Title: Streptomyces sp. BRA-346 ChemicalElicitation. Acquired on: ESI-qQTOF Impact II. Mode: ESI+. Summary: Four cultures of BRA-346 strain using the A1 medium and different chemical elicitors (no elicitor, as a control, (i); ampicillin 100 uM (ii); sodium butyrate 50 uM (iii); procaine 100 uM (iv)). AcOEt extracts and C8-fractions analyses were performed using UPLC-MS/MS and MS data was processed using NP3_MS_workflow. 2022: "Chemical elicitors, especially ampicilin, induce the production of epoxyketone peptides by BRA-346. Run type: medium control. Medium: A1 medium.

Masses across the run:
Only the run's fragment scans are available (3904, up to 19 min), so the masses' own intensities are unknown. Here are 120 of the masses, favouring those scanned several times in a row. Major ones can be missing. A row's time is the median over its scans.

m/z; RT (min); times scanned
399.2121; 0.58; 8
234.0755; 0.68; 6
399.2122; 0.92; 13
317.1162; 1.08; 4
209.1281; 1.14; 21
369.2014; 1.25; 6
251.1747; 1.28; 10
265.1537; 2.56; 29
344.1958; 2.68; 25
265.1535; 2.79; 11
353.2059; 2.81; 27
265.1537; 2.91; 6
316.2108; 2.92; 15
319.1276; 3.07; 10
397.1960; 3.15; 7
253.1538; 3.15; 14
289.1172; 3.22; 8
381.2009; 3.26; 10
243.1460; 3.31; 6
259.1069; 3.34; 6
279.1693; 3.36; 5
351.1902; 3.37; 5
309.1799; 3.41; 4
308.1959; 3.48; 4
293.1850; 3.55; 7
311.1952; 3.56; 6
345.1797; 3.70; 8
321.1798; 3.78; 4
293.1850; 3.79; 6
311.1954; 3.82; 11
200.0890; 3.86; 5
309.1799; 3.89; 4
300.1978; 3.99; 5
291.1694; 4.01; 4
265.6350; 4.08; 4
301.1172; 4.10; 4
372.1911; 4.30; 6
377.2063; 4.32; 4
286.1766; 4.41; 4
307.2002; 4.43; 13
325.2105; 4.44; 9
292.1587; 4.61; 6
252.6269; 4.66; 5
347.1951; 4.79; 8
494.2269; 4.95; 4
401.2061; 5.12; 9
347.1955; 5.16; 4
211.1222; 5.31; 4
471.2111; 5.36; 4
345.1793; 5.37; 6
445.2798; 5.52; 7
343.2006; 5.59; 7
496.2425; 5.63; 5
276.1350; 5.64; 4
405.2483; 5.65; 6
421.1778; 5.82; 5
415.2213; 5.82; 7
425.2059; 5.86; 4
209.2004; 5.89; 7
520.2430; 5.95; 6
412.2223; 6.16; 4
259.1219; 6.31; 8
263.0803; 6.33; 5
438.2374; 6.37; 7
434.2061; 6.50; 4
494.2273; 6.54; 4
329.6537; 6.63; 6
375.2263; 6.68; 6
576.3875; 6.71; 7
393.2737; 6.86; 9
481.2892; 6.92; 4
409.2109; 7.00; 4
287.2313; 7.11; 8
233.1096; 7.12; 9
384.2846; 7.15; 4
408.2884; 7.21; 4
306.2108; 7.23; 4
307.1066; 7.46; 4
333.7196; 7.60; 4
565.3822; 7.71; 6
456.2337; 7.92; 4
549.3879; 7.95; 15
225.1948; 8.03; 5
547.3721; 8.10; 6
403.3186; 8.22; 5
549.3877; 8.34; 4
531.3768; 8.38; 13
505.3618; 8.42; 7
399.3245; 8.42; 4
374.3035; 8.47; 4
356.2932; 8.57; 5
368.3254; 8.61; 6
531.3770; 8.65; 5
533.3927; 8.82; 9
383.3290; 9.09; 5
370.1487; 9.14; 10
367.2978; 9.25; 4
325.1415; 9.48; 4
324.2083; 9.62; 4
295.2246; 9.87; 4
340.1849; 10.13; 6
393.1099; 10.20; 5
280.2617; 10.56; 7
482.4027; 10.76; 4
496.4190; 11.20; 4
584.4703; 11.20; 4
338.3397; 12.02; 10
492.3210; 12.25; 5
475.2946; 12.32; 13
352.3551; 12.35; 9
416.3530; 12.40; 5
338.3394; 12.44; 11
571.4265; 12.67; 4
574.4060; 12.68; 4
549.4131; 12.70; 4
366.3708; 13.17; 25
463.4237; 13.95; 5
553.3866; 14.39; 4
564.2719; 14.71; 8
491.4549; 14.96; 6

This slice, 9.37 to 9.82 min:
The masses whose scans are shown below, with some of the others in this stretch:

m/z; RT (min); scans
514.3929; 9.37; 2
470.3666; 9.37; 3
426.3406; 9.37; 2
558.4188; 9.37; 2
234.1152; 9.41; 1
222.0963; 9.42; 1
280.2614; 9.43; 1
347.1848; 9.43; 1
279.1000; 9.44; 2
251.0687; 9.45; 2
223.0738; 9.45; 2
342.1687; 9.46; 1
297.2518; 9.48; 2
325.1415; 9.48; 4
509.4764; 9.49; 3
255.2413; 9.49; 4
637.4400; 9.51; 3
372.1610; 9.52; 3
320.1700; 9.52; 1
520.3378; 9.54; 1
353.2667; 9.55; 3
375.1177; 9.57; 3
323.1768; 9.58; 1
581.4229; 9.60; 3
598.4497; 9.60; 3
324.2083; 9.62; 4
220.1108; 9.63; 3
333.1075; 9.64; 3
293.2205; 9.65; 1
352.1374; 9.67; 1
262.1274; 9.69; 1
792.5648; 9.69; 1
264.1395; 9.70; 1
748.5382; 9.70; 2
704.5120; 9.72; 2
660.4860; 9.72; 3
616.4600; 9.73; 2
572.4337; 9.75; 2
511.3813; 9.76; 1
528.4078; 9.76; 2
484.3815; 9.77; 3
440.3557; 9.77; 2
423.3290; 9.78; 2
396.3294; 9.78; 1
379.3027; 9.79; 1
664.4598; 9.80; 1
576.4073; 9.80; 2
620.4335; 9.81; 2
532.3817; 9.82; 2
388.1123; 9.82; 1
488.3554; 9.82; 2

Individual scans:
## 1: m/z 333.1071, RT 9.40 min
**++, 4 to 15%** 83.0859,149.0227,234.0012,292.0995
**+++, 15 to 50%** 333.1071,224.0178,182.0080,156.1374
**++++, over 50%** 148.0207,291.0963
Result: Mass differences fit C2H2O to 291.0963. Small ions: 83.0859 C6H11+.

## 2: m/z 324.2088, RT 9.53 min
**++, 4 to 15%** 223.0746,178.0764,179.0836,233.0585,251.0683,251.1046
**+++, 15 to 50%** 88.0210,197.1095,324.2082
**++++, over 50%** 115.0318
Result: Tentative formulas, best first: C17H30N3OS+ 0.20.

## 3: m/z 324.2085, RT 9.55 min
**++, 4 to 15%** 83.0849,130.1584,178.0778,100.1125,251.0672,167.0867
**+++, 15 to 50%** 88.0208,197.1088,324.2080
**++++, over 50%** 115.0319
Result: Tentative formulas, best first: C17H30N3OS+ 0.28. Small ions: 130.1584 C8H20N+, 100.1125 C6H14N+, 83.0849 C6H11+.

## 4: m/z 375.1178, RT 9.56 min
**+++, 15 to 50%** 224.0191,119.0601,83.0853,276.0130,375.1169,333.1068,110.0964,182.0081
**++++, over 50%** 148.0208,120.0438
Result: Best ion formula, uncertain: C19H23N2O2S2+. (p = 0.51).
Fragment ions:
- m/z 375.1169 C19H23N2O2S2+ precursor
- m/z 333.1068 C17H21N2OS2+ (C2H2O lost)
- m/z 276.0130 C13H10NO2S2+ (C6H13N lost)
- m/z 224.0191 C10H10NOS2+
- m/z 182.0081 C8H8NS2+
- m/z 148.0208 C8H6NS+
- m/z 119.0601 C7H7N2+
- m/z 110.0964 C7H12N+
- m/z 83.0853 C6H11+

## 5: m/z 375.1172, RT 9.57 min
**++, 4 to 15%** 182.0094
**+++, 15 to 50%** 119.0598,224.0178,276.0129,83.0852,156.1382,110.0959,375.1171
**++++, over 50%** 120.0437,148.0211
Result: Best ion formula, uncertain: C19H23N2O2S2+. (p = 0.51).
Fragment ions:
- m/z 375.1171 C19H23N2O2S2+ precursor
- m/z 276.0129 C13H10NO2S2+ (C6H13N lost)
- m/z 224.0178 C10H10NOS2+
- m/z 182.0094 C8H8NS2+
- m/z 156.1382 C9H18NO+
- m/z 148.0211 C8H6NS+
- m/z 119.0598 C7H7N2+
- m/z 110.0959 C7H12N+
- m/z 83.0852 C6H11+

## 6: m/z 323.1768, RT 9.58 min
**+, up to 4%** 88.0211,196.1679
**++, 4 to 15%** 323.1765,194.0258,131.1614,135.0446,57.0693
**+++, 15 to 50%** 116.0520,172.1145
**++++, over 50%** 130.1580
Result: Likely formula C17H26N2O2S ([M+H]+, ion C17H27N2O2S+). (p = 0.97).
Ranked candidates for C17H26N2O2S [M+H]+:
- 30% methyl 4-(dibutylcarbamothioylamino)benzoate, CCCCN(CCCC)C(=S)Nc1ccc(C(=O)OC)cc1
- 10% methyl 4-[bis(2-methylpropyl)carbamothioylamino]benzoate, COC(=O)c1ccc(NC(=S)N(CC(C)C)CC(C)C)cc1
- 60% not listed
Fragment ions:
- m/z 323.1765 C17H27N2O2S+ precursor
- m/z 194.0258 C9H8NO2S+
- m/z 172.1145 C9H18NS+
- m/z 130.1580 C8H20N+
- m/z 116.0520 C5H10NS+
- m/z 57.0693 C4H9+

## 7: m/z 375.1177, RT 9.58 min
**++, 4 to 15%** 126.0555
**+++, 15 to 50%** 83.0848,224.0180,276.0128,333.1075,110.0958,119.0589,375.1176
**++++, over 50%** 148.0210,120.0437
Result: Best ion formula, uncertain: C19H23N2O2S2+. (p = 0.51).
Fragment ions:
- m/z 375.1176 C19H23N2O2S2+ precursor
- m/z 333.1075 C17H21N2OS2+ (C2H2O lost)
- m/z 276.0128 C13H10NO2S2+ (C6H13N lost)
- m/z 224.0180 C10H10NOS2+
- m/z 148.0210 C8H6NS+
- m/z 126.0555 C6H8NO2+
- m/z 119.0589 C7H7N2+
- m/z 110.0958 C7H12N+
- m/z 83.0848 C6H11+

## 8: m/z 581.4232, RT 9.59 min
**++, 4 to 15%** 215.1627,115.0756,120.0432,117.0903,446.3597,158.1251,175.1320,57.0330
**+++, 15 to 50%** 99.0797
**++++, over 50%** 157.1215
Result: Likely formula C30H60O10 ([M+H]+, ion C30H61O10+). (p = 0.84).
Ranked candidates:
- 13% C=CCOCC(C)OCC(C)OCC(C)OCC(C)OCC(C)OCC(C)OCC(C)OCC(C)OCC(C)O as [M+H]+ (in silico)
- 4% C=CCOC(C)COC(C)COC(C)COC(C)COC(C)COC(C)COC(C)COC(C)COC(C)CO as [M+H]+ (in silico)
- 3% PPG (10), CC(O)COC(C)COC(C)COC(C)COC(C)COC(C)COC(C)COC(C)COC(C)COC(C)CO as [M+H-H2O]+
- 80% not listed
Fragment ions:
- m/z 215.1627 C12H23O3+
- m/z 175.1320 C9H19O3+
- m/z 157.1215 C9H17O2+
- m/z 117.0903 C6H13O2+
- m/z 115.0756 C6H11O2+
- m/z 99.0797 C6H11O+
- m/z 57.0330 C3H5O+

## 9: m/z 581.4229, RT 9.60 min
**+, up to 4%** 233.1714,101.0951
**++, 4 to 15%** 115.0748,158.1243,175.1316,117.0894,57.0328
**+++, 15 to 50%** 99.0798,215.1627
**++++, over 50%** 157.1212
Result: Composition C30H61O10+; not identified further. (p = 1.00). Class: Organooxygen compounds.
Fragment ions:
- m/z 215.1627 C12H23O3+
- m/z 175.1316 C9H19O3+
- m/z 157.1212 C9H17O2+
- m/z 117.0894 C6H13O2+
- m/z 115.0748 C6H11O2+
- m/z 99.0798 C6H11O+
- m/z 57.0328 C3H5O+

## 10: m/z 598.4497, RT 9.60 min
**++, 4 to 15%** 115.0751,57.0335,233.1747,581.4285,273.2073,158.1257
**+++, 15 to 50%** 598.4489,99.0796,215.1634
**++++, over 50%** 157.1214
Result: Appears at about the same time as scan 8, and the two masses fit one molecule, C30H60O10, as [M+H]+ there and [M+NH4]+ here. That would make the ion C30H64NO10+.
Ranked candidates for C30H60O10 [M+NH4]+:
- 8% C=CCOCC(C)OCC(C)OCC(C)OCC(C)OCC(C)OCC(C)OCC(C)OCC(C)OCC(C)O (in silico)
- 8% C=CCOC(C)COC(C)COC(C)COC(C)COC(C)COC(C)COC(C)COC(C)COC(C)CO (in silico)
- 84% not listed
Fragment ions:
- m/z 598.4489 C30H64NO10+ precursor
- m/z 233.1747 C12H25O4+
- m/z 215.1634 C12H23O3+
- m/z 157.1214 C9H17O2+
- m/z 115.0751 C6H11O2+
- m/z 99.0796 C6H11O+
- m/z 57.0335 C3H5O+

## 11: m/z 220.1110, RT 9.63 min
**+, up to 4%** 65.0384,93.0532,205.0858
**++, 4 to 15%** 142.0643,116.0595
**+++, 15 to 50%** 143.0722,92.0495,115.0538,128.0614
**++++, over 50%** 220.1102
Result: Likely N-phenyl-2H-naphthalen-1-imine, C1=Cc2ccccc2C(=Nc2ccccc2)C1 (C16H13N, [M+H]+). (p = 0.72).
Ranked candidates for C16H13N [M+H]+:
- 72% N-phenyl-2H-naphthalen-1-imine, C1=Cc2ccccc2C(=Nc2ccccc2)C1
- 6% N-phenyl-1H-naphthalen-2-imine, C1=Cc2ccccc2CC1=Nc1ccccc1
- 22% not listed
Fragment ions:
- m/z 220.1102 C16H14N+ precursor
- m/z 142.0643 C10H8N+ from *N=C1CC=Cc2ccccc21
- m/z 115.0538 C9H7+
- m/z 92.0495 C6H6N+
- m/z 65.0384 C5H5+

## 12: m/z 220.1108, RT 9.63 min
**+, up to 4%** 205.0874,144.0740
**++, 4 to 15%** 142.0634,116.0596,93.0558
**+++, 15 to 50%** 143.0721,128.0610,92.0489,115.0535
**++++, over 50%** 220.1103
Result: Likely N-phenyl-2H-naphthalen-1-imine, C1=Cc2ccccc2C(=Nc2ccccc2)C1 (C16H13N, [M+H]+). (p = 0.71). Class: Naphthalenes.
Ranked candidates for C16H13N [M+H]+:
- 71% N-phenyl-2H-naphthalen-1-imine, C1=Cc2ccccc2C(=Nc2ccccc2)C1
- 6% N-phenyl-1H-naphthalen-2-imine, C1=Cc2ccccc2CC1=Nc1ccccc1
- 23% not listed
Fragment ions:
- m/z 220.1103 C16H14N+ precursor
- m/z 142.0634 C10H8N+ from *N=C1CC=Cc2ccccc21
- m/z 115.0535 C9H7+
- m/z 92.0489 C6H6N+

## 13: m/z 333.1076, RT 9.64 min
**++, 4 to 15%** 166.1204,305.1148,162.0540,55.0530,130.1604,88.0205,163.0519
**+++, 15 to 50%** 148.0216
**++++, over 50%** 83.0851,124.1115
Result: Small ions: 124.1115 C8H14N+, 83.0851 C6H11+, 55.0530 C4H7+.

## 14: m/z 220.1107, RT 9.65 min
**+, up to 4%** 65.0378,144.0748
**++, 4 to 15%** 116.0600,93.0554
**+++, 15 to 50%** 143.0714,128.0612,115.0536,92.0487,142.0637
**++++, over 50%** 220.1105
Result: Likely N-phenyl-2H-naphthalen-1-imine, C1=Cc2ccccc2C(=Nc2ccccc2)C1 (C16H13N, [M+H]+). (p = 0.72).
Ranked candidates for C16H13N [M+H]+:
- 72% N-phenyl-2H-naphthalen-1-imine, C1=Cc2ccccc2C(=Nc2ccccc2)C1
- 6% N-phenyl-1H-naphthalen-2-imine, C1=Cc2ccccc2CC1=Nc1ccccc1
- 22% not listed
Fragment ions:
- m/z 220.1105 C16H14N+ precursor
- m/z 142.0637 C10H8N+ from *N=C1CC=Cc2ccccc21
- m/z 115.0536 C9H7+
- m/z 92.0487 C6H6N+
- m/z 65.0378 C5H5+

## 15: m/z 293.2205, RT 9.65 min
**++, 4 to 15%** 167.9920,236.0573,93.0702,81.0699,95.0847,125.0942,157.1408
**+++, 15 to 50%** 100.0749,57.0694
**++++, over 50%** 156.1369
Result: Best ion formula, uncertain: C17H29N2O2+. (p = 0.67).
Fragment ions:
- m/z 156.1369 C9H18NO+
- m/z 125.0942 C8H13O+
- m/z 100.0749 C5H10NO+
- m/z 95.0847 C7H11+
- m/z 93.0702 C7H9+
- m/z 81.0699 C6H9+
- m/z 57.0694 C4H9+

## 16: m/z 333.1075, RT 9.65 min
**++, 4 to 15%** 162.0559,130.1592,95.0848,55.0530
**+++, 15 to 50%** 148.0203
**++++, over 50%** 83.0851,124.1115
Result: Small ions: 130.1592 C8H20N+, 124.1115 C8H14N+, 95.0848 C7H11+, 83.0851 C6H11+, 55.0530 C4H7+.

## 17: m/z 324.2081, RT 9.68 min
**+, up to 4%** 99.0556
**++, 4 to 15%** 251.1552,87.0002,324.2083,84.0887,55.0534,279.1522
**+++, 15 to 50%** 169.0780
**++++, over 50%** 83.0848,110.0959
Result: Tentative formulas, best first: C17H30N3OS+ 0.73. The first would be C17H29N3OS as [M+H]+. Under C17H30N3OS+: assigned product ions: 279.1522 C15H23N2OS+, 251.1552 C14H23N2S+, 169.0780 C8H13N2S+, 110.0959 C7H12N+, 87.0002 C2H3N2S+, 83.0848 C6H11+, 55.0534 C4H7+.

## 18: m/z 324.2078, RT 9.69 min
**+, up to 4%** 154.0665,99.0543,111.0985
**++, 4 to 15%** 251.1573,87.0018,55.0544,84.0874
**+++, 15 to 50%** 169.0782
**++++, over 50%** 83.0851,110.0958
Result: Tentative formulas, best first: C17H30N3OS+ 0.29. Small ions: 110.0958 C7H12N+, 83.0851 C6H11+.

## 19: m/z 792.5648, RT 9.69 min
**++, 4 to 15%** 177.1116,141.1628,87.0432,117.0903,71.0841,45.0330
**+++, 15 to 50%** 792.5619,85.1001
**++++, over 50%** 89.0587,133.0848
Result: Tentatively CCCCCCCCCCOCCOCCOCCOCCOCCOCCOCCOCCOCCOCCOCCOCCOCCOCCO or a related isomer (C38H78O15, [M+NH4]+). (p = 0.70).
Fragment ions:
- m/z 792.5619 C38H82NO15+ precursor
- m/z 177.1116 C8H17O4+
- m/z 141.1628 C10H21+
- m/z 133.0848 C6H13O3+
- m/z 117.0903 C6H13O2+
- m/z 89.0587 C4H9O2+
- m/z 87.0432 C4H7O2+
- m/z 85.1001 C6H13+
- m/z 71.0841 C5H11+
- m/z 45.0330 C2H5O+

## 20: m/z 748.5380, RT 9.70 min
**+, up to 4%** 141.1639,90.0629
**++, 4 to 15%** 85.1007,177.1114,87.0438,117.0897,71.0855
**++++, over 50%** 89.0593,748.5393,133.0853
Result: Tentatively CCCCCCCCCCOCCOCCOCCOCCOCCOCCOCCOCCOCCOCCOCCOCCOCCO or a related isomer (C36H74O14, [M+NH4]+). (p = 0.60).
Fragment ions:
- m/z 748.5393 C36H78NO14+ precursor
- m/z 177.1114 C8H17O4+
- m/z 133.0853 C6H13O3+
- m/z 117.0897 C6H13O2+
- m/z 89.0593 C4H9O2+
- m/z 87.0438 C4H7O2+
- m/z 85.1007 C6H13+
- m/z 71.0855 C5H11+

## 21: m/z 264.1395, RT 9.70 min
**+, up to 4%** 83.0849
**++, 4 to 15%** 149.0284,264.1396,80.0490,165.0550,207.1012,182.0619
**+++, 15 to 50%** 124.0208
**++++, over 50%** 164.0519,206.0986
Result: Best ion formula, uncertain: C15H22NOS+. (p = 0.51).
Fragment ions:
- m/z 264.1396 C15H22NOS+ precursor
- m/z 206.0986 C12H16NS+ (C3H6O lost)
- m/z 182.0619 C9H12NOS+ (C6H10 lost)
- m/z 164.0519 C9H10NS+
- m/z 124.0208 C6H6NS+
- m/z 80.0490 C5H6N+

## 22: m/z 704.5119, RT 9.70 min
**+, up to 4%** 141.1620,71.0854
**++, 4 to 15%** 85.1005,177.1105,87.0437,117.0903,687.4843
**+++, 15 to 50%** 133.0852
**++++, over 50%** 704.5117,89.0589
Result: Tentatively CCCCCCCCCCOCCOCCOCCOCCOCCOCCOCCOCCOCCOCCOCCOCCO or a related isomer (C34H70O13, [M+NH4]+). (p = 0.54).
Fragment ions:
- m/z 704.5117 C34H74NO13+ precursor
- m/z 687.4843 C34H71O13+ (NH3 lost)
- m/z 177.1105 C8H17O4+
- m/z 141.1620 C10H21+
- m/z 133.0852 C6H13O3+
- m/z 117.0903 C6H13O2+
- m/z 89.0589 C4H9O2+
- m/z 87.0437 C4H7O2+
- m/z 85.1005 C6H13+
- m/z 71.0854 C5H11+

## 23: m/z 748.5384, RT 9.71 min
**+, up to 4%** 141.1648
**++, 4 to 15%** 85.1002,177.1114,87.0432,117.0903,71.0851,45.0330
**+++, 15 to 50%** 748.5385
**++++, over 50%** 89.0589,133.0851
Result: Tentatively CCCCCCCCCCOCCOCCOCCOCCOCCOCCOCCOCCOCCOCCOCCOCCOCCO or a related isomer (C36H74O14, [M+NH4]+). (p = 0.60).
Fragment ions:
- m/z 748.5385 C36H78NO14+ precursor
- m/z 177.1114 C8H17O4+
- m/z 133.0851 C6H13O3+
- m/z 117.0903 C6H13O2+
- m/z 89.0589 C4H9O2+
- m/z 87.0432 C4H7O2+
- m/z 85.1002 C6H13+
- m/z 71.0851 C5H11+
- m/z 45.0330 C2H5O+

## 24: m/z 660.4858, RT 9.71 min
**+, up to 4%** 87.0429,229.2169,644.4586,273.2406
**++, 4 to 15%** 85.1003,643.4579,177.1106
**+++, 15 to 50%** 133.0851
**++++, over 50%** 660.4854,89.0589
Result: Tentatively CCCCCCCCCCOCCOCCOCCOCCOCCOCCOCCOCCOCCOCCOCCO or a related isomer (C32H66O12, [M+NH4]+). (p = 0.59). Class: Organooxygen compounds.
Fragment ions:
- m/z 660.4854 C32H70NO12+ precursor
- m/z 643.4579 C32H67O12+ (NH3 lost)
- m/z 177.1106 C8H17O4+
- m/z 133.0851 C6H13O3+
- m/z 89.0589 C4H9O2+
- m/z 87.0429 C4H7O2+
- m/z 85.1003 C6H13+

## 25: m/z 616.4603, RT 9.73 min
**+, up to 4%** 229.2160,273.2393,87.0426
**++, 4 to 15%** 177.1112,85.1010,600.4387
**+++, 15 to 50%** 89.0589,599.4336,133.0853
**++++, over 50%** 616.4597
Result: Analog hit: Polidocanol | CCCCCCCCCCCCOCCOCCOCCOCCOCCOCCOCCOCCOCCO | [M+NH4]+ | delta +15.9949 | +O. Formula C30H62O11, [M+NH4]+. The link is tentative.
Fragment ions:
- m/z 616.4597 C30H66NO11+ precursor
- m/z 599.4336 C30H63O11+ (NH3 lost)
- m/z 273.2393 C16H33O3+
- m/z 229.2160 C14H29O2+
- m/z 177.1112 C8H17O4+
- m/z 133.0853 C6H13O3+
- m/z 89.0589 C4H9O2+
- m/z 87.0426 C4H7O2+
- m/z 85.1010 C6H13+

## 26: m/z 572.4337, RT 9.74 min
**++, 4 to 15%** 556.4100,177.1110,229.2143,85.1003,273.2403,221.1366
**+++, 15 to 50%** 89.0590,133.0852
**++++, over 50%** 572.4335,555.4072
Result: Tentatively CCCCCCCCCCOCCOCCOCCOCCOCCOCCOCCOCCOCCO or a related isomer (C28H58O10, [M+NH4]+). (p = 0.51).
Ranked candidates for C28H58O10 [M+NH4]+:
- 38% CCCCCCCCCCOCCOCCOCCOCCOCCOCCOCCOCCOCCO
- 62% not listed
Fragment ions:
- m/z 572.4335 C28H62NO10+ precursor
- m/z 555.4072 C28H59O10+ (NH3 lost)
- m/z 273.2403 C16H33O3+
- m/z 229.2143 C14H29O2+
- m/z 221.1366 C10H21O5+
- m/z 177.1110 C8H17O4+
- m/z 133.0852 C6H13O3+
- m/z 89.0590 C4H9O2+
- m/z 85.1003 C6H13+

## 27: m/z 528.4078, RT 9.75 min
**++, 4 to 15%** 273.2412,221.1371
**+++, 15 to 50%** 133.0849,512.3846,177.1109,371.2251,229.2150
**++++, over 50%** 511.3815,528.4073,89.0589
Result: Likely formula C26H54O9 ([M+NH4]+, ion C26H58NO9+). (p = 0.98).
Ranked candidates for C26H54O9 [M+NH4]+:
- 48% CCCCCCCCCCOCCOCCOCCOCCOCCOCCOCCOCCO
- 5% CC(C)CCCCCCCOCCOCCOCCOCCOCCOCCOCCOCCO
- 4% CCCCCC(CCC)COCCOCCOCCOCCOCCOCCOCCOCCO
- 43% not listed
Fragment ions:
- m/z 528.4073 C26H58NO9+ precursor
- m/z 511.3815 C26H55O9+ (NH3 lost)
- m/z 371.2251 C16H35O9+
- m/z 273.2412 C16H33O3+
- m/z 229.2150 C14H29O2+
- m/z 221.1371 C10H21O5+
- m/z 177.1109 C8H17O4+
- m/z 133.0849 C6H13O3+
- m/z 89.0589 C4H9O2+

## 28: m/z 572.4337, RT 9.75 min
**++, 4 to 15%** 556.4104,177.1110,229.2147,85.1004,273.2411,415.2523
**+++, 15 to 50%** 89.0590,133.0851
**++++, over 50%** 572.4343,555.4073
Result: Tentatively CCCCCCCCCCOCCOCCOCCOCCOCCOCCOCCOCCOCCO or a related isomer (C28H58O10, [M+NH4]+). (p = 0.51).
Ranked candidates for C28H58O10 [M+NH4]+:
- 38% CCCCCCCCCCOCCOCCOCCOCCOCCOCCOCCOCCOCCO
- 62% not listed
Fragment ions:
- m/z 572.4343 C28H62NO10+ precursor
- m/z 555.4073 C28H59O10+ (NH3 lost)
- m/z 415.2523 C18H39O10+
- m/z 273.2411 C16H33O3+
- m/z 229.2147 C14H29O2+
- m/z 177.1110 C8H17O4+
- m/z 133.0851 C6H13O3+
- m/z 89.0590 C4H9O2+
- m/z 85.1004 C6H13+

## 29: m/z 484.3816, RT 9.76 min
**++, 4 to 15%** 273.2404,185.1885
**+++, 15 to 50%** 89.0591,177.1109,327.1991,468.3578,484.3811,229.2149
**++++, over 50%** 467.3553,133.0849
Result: Tentatively CCCCCCCCCCOCCOCCOCCOCCOCCOCCOCCO or a related isomer (C24H50O8, [M+NH4]+). (p = 0.59).
Fragment ions:
- m/z 484.3811 C24H54NO8+ precursor
- m/z 467.3553 C24H51O8+ (NH3 lost)
- m/z 327.1991 C14H31O8+
- m/z 229.2149 C14H29O2+
- m/z 185.1885 C12H25O+
- m/z 177.1109 C8H17O4+
- m/z 133.0849 C6H13O3+
- m/z 89.0591 C4H9O2+

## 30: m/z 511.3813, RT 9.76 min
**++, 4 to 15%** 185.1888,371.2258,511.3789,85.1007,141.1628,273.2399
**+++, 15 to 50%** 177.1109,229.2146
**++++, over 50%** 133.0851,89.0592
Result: Comes out with scan 27, and the two masses fit one molecule, C26H54O9, as [M+NH4]+ there and [M+H]+ here. Tentatively CCCCCCCCCCOCCOCCOCCOCCOCCOCCOCCOCCO or a related isomer (C26H54O9, [M+H]+). (p = 0.60).
Fragment ions:
- m/z 511.3789 C26H55O9+ precursor
- m/z 371.2258 C16H35O9+
- m/z 273.2399 C16H33O3+
- m/z 229.2146 C14H29O2+
- m/z 185.1888 C12H25O+
- m/z 177.1109 C8H17O4+
- m/z 141.1628 C10H21+
- m/z 133.0851 C6H13O3+
- m/z 89.0592 C4H9O2+
- m/z 85.1007 C6H13+

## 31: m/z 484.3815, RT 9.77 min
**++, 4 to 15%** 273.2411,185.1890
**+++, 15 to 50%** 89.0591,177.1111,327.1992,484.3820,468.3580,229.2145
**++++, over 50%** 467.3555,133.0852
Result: Tentatively CCCCCCCCCCOCCOCCOCCOCCOCCOCCOCCO or a related isomer (C24H50O8, [M+NH4]+). (p = 0.59).
Fragment ions:
- m/z 484.3820 C24H54NO8+ precursor
- m/z 467.3555 C24H51O8+ (NH3 lost)
- m/z 327.1992 C14H31O8+
- m/z 229.2145 C14H29O2+
- m/z 185.1890 C12H25O+
- m/z 177.1111 C8H17O4+
- m/z 133.0852 C6H13O3+
- m/z 89.0591 C4H9O2+

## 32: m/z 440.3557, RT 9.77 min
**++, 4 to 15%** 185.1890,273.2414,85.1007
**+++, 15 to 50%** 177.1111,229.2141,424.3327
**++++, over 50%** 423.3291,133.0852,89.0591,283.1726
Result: Tentatively CCCCCCCCCCOCCOCCOCCOCCOCCOCCO or a related isomer (C22H46O7, [M+NH4]+). (p = 0.62). Class: Organooxygen compounds.
Fragment ions:
- m/z 423.3291 C22H47O7+ (NH3 lost)
- m/z 283.1726 C12H27O7+
- m/z 229.2141 C14H29O2+
- m/z 185.1890 C12H25O+
- m/z 177.1111 C8H17O4+
- m/z 133.0852 C6H13O3+
- m/z 89.0591 C4H9O2+
- m/z 85.1007 C6H13+

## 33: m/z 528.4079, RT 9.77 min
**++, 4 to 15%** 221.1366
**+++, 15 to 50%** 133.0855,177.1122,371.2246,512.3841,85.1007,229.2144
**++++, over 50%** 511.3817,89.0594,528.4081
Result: Appears at about the same time as scan 30, and the two masses fit one molecule, C26H54O9, as [M+H]+ there and [M+NH4]+ here. Tentatively CCCCCCCCCCOCCOCCOCCOCCOCCOCCOCCOCCO or a related isomer (C26H54O9, [M+NH4]+). (p = 0.59). Class: Organooxygen compounds.
Fragment ions:
- m/z 528.4081 C26H58NO9+ precursor
- m/z 511.3817 C26H55O9+ (NH3 lost)
- m/z 371.2246 C16H35O9+
- m/z 229.2144 C14H29O2+
- m/z 221.1366 C10H21O5+
- m/z 177.1122 C8H17O4+
- m/z 133.0855 C6H13O3+
- m/z 89.0594 C4H9O2+
- m/z 85.1007 C6H13+

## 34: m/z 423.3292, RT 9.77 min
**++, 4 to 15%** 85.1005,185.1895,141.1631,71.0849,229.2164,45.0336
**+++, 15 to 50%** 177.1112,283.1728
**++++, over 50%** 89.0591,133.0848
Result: Comes out with scan 32, and together they fit one molecule, C22H46O7, as [M+NH4]+ there and [M+H]+ here. Tentatively CCCCCCCCCCOCCOCCOCCOCCOCCOCCO or a related isomer (C22H46O7, [M+H]+). (p = 0.62).
Fragment ions:
- m/z 283.1728 C12H27O7+
- m/z 229.2164 C14H29O2+
- m/z 185.1895 C12H25O+
- m/z 177.1112 C8H17O4+
- m/z 141.1631 C10H21+
- m/z 133.0848 C6H13O3+
- m/z 89.0591 C4H9O2+
- m/z 85.1005 C6H13+
- m/z 71.0849 C5H11+
- m/z 45.0336 C2H5O+

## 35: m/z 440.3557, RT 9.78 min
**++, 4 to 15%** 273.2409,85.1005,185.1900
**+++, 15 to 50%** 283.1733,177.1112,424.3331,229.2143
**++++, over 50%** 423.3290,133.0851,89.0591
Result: Tentatively CCCCCCCCCCOCCOCCOCCOCCOCCOCCO or a related isomer (C22H46O7, [M+NH4]+). (p = 0.50). Class: Organooxygen compounds.
Ranked candidates for C22H46O7 [M+NH4]+:
- 42% CCCCCCCCCCOCCOCCOCCOCCOCCOCCO
- 5% CCCCCCCCC(C)OCCOCCOCCOCCOCCOCCO (in silico)
- 5% CCCCCC(CCC)COCCOCCOCCOCCOCCOCCO
- 48% not listed
Fragment ions:
- m/z 423.3290 C22H47O7+ (NH3 lost)
- m/z 283.1733 C12H27O7+
- m/z 229.2143 C14H29O2+
- m/z 185.1900 C12H25O+
- m/z 177.1112 C8H17O4+
- m/z 133.0851 C6H13O3+
- m/z 89.0591 C4H9O2+
- m/z 85.1005 C6H13+

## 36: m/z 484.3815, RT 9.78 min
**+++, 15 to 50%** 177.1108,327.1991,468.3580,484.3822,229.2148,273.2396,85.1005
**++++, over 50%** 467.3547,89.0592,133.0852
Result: Tentatively CCCCCCCCCCOCCOCCOCCOCCOCCOCCOCCO or a related isomer (C24H50O8, [M+NH4]+). (p = 0.64).
Fragment ions:
- m/z 484.3822 C24H54NO8+ precursor
- m/z 467.3547 C24H51O8+ (NH3 lost)
- m/z 327.1991 C14H31O8+
- m/z 229.2148 C14H29O2+
- m/z 177.1108 C8H17O4+
- m/z 133.0852 C6H13O3+
- m/z 89.0592 C4H9O2+
- m/z 85.1005 C6H13+

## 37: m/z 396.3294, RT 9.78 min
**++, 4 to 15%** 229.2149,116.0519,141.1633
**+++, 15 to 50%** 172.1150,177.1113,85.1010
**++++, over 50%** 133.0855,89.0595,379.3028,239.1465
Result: Tentatively 2-[2-[2-[2-(2-decoxyethoxy)ethoxy]ethoxy]ethoxy]ethanol, CCCCCCCCCCOCCOCCOCCOCCOCCO or a related isomer (C20H42O6, [M+NH4]+). (p = 0.50).
Fragment ions:
- m/z 379.3028 C20H43O6+ (NH3 lost)
- m/z 239.1465 C10H23O6+
- m/z 177.1113 C8H17O4+
- m/z 141.1633 C10H21+
- m/z 133.0855 C6H13O3+
- m/z 89.0595 C4H9O2+
- m/z 85.1010 C6H13+

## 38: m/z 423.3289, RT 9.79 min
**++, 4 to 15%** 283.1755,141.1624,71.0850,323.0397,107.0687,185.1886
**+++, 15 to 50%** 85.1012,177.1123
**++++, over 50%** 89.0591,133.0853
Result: Elutes with scan 32, and together they fit one molecule, C22H46O7, as [M+NH4]+ there and [M+H]+ here. Tentatively CCCCCCCCCCOCCOCCOCCOCCOCCOCCO or a related isomer (C22H46O7, [M+H]+). (p = 0.58).
Fragment ions:
- m/z 283.1755 C12H27O7+
- m/z 185.1886 C12H25O+
- m/z 177.1123 C8H17O4+
- m/z 141.1624 C10H21+
- m/z 133.0853 C6H13O3+
- m/z 107.0687 C4H11O3+
- m/z 89.0591 C4H9O2+
- m/z 85.1012 C6H13+
- m/z 71.0850 C5H11+

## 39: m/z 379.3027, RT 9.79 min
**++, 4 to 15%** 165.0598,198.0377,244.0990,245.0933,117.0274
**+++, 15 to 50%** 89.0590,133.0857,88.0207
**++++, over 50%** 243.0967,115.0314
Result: Comes out with scan 37, and together they fit one molecule, C20H42O6, as [M+NH4]+ there and [M+H]+ here. So this ion is probably C20H43O6+.

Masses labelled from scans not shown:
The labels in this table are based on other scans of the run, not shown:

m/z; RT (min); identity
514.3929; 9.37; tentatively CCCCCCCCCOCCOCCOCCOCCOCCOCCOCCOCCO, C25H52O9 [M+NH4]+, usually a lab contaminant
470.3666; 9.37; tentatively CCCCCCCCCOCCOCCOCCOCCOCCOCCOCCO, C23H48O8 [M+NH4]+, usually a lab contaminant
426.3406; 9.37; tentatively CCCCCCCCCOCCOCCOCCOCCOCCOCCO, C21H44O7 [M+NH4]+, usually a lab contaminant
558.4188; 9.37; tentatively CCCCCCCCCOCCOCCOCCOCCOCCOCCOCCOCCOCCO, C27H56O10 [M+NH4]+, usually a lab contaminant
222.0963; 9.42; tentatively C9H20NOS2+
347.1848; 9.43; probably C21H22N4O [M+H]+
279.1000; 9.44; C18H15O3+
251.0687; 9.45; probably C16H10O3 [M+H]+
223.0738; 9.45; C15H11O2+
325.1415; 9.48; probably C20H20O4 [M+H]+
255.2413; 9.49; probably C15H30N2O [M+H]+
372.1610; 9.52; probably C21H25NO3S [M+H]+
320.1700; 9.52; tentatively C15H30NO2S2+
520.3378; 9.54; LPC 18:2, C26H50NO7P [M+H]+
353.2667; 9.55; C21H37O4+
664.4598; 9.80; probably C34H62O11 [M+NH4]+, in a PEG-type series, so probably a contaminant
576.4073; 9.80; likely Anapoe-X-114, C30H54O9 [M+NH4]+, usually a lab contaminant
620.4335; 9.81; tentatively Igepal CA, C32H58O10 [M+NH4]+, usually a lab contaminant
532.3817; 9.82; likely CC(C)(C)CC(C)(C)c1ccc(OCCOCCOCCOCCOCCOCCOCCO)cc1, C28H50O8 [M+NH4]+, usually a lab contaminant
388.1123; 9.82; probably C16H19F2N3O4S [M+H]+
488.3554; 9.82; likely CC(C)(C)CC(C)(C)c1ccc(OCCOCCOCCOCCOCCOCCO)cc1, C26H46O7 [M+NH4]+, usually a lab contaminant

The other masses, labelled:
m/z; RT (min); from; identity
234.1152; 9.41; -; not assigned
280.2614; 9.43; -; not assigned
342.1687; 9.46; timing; probably [M+NH4]+ of the molecule that gives 325.1415 (C20H20O4)
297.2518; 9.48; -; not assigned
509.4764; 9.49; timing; probably [2M+H]+ of the molecule that gives 255.2413 (C15H30N2O)
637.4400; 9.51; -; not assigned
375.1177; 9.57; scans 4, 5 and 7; tentatively C19H23N2O2S2+
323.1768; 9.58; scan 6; probably C17H26N2O2S [M+H]+
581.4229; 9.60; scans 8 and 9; probably C30H60O10 [M+H]+
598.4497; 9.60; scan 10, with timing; probably [M+NH4]+ of the molecule that gives 581.4229 (C30H60O10)
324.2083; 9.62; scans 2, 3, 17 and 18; not assigned
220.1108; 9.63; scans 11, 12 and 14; likely N-phenyl-2H-naphthalen-1-imine, C16H13N [M+H]+
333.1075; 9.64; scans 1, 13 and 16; not assigned
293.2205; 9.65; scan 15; tentatively C17H29N2O2+
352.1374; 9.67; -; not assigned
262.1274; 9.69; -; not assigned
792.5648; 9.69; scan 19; tentatively CCCCCCCCCCOCCOCCOCCOCCOCCOCCOCCOCCOCCOCCOCCOCCOCCOCCO or an isomer, C38H78O15 [M+NH4]+, usually a lab contaminant
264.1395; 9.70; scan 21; tentatively C15H22NOS+
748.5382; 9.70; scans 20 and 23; tentatively CCCCCCCCCCOCCOCCOCCOCCOCCOCCOCCOCCOCCOCCOCCOCCOCCO or an isomer, C36H74O14 [M+NH4]+, usually a lab contaminant
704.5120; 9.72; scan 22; tentatively CCCCCCCCCCOCCOCCOCCOCCOCCOCCOCCOCCOCCOCCOCCOCCO or an isomer, C34H70O13 [M+NH4]+, usually a lab contaminant
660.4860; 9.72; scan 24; tentatively CCCCCCCCCCOCCOCCOCCOCCOCCOCCOCCOCCOCCOCCOCCO or an isomer, C32H66O12 [M+NH4]+, usually a lab contaminant
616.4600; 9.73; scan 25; probably C30H62O11 [M+NH4]+, in a PEG-type series, so probably a contaminant
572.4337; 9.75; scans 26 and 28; tentatively CCCCCCCCCCOCCOCCOCCOCCOCCOCCOCCOCCOCCO or an isomer, C28H58O10 [M+NH4]+, usually a lab contaminant
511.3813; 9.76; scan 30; tentatively CCCCCCCCCCOCCOCCOCCOCCOCCOCCOCCOCCO or an isomer, C26H54O9 [M+H]+, usually a lab contaminant
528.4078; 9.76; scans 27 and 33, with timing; probably [M+NH4]+ of the molecule that gives 511.3813 (tentatively CCCCCCCCCCOCCOCCOCCOCCOCCOCCOCCOCCO or an isomer), usually a lab contaminant
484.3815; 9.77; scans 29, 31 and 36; tentatively CCCCCCCCCCOCCOCCOCCOCCOCCOCCOCCO or an isomer, C24H50O8 [M+NH4]+, usually a lab contaminant
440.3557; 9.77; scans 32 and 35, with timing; probably [M+NH4]+ of the molecule that gives 423.3290 (tentatively CCCCCCCCCCOCCOCCOCCOCCOCCOCCO or an isomer), usually a lab contaminant
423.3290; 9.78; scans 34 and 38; tentatively CCCCCCCCCCOCCOCCOCCOCCOCCOCCO or an isomer, C22H46O7 [M+H]+, usually a lab contaminant
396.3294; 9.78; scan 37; tentatively 2-[2-[2-[2-(2-decoxyethoxy)ethoxy]ethoxy]ethoxy]ethanol or an isomer, C20H42O6 [M+NH4]+, usually a lab contaminant
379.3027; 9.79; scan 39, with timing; probably [M+H]+ of the molecule that gives 396.3294 (C20H42O6), usually a lab contaminant

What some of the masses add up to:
- At 9.48 min, 2 masses probably come from one molecule, C20H20O4: 325.1415 [M+H]+ and 342.1687 [M+NH4]+.
- At 9.49 min, 2 masses probably come from one molecule, C15H30N2O: 255.2413 [M+H]+ and 509.4764 [2M+H]+.
- At 9.60 min, 2 masses probably come from one molecule, C30H60O10: 581.4229 [M+H]+ and 598.4497 [M+NH4]+.
- At 9.76 min, 2 masses probably come from one molecule, tentatively CCCCCCCCCCOCCOCCOCCOCCOCCOCCOCCOCCO or an isomer (C26H54O9), usually a lab contaminant: 511.3813 [M+H]+ and 528.4078 [M+NH4]+.
- At 9.78 min, 2 masses probably come from one molecule, tentatively CCCCCCCCCCOCCOCCOCCOCCOCCOCCO or an isomer (C22H46O7), usually a lab contaminant: 423.3290 [M+H]+ and 440.3557 [M+NH4]+.
- At 9.78 min, 2 masses probably come from one molecule, tentatively 2-[2-[2-[2-(2-decoxyethoxy)ethoxy]ethoxy]ethoxy]ethanol or an isomer (C20H42O6), usually a lab contaminant: 396.3294 [M+NH4]+ and 379.3027 [M+H]+.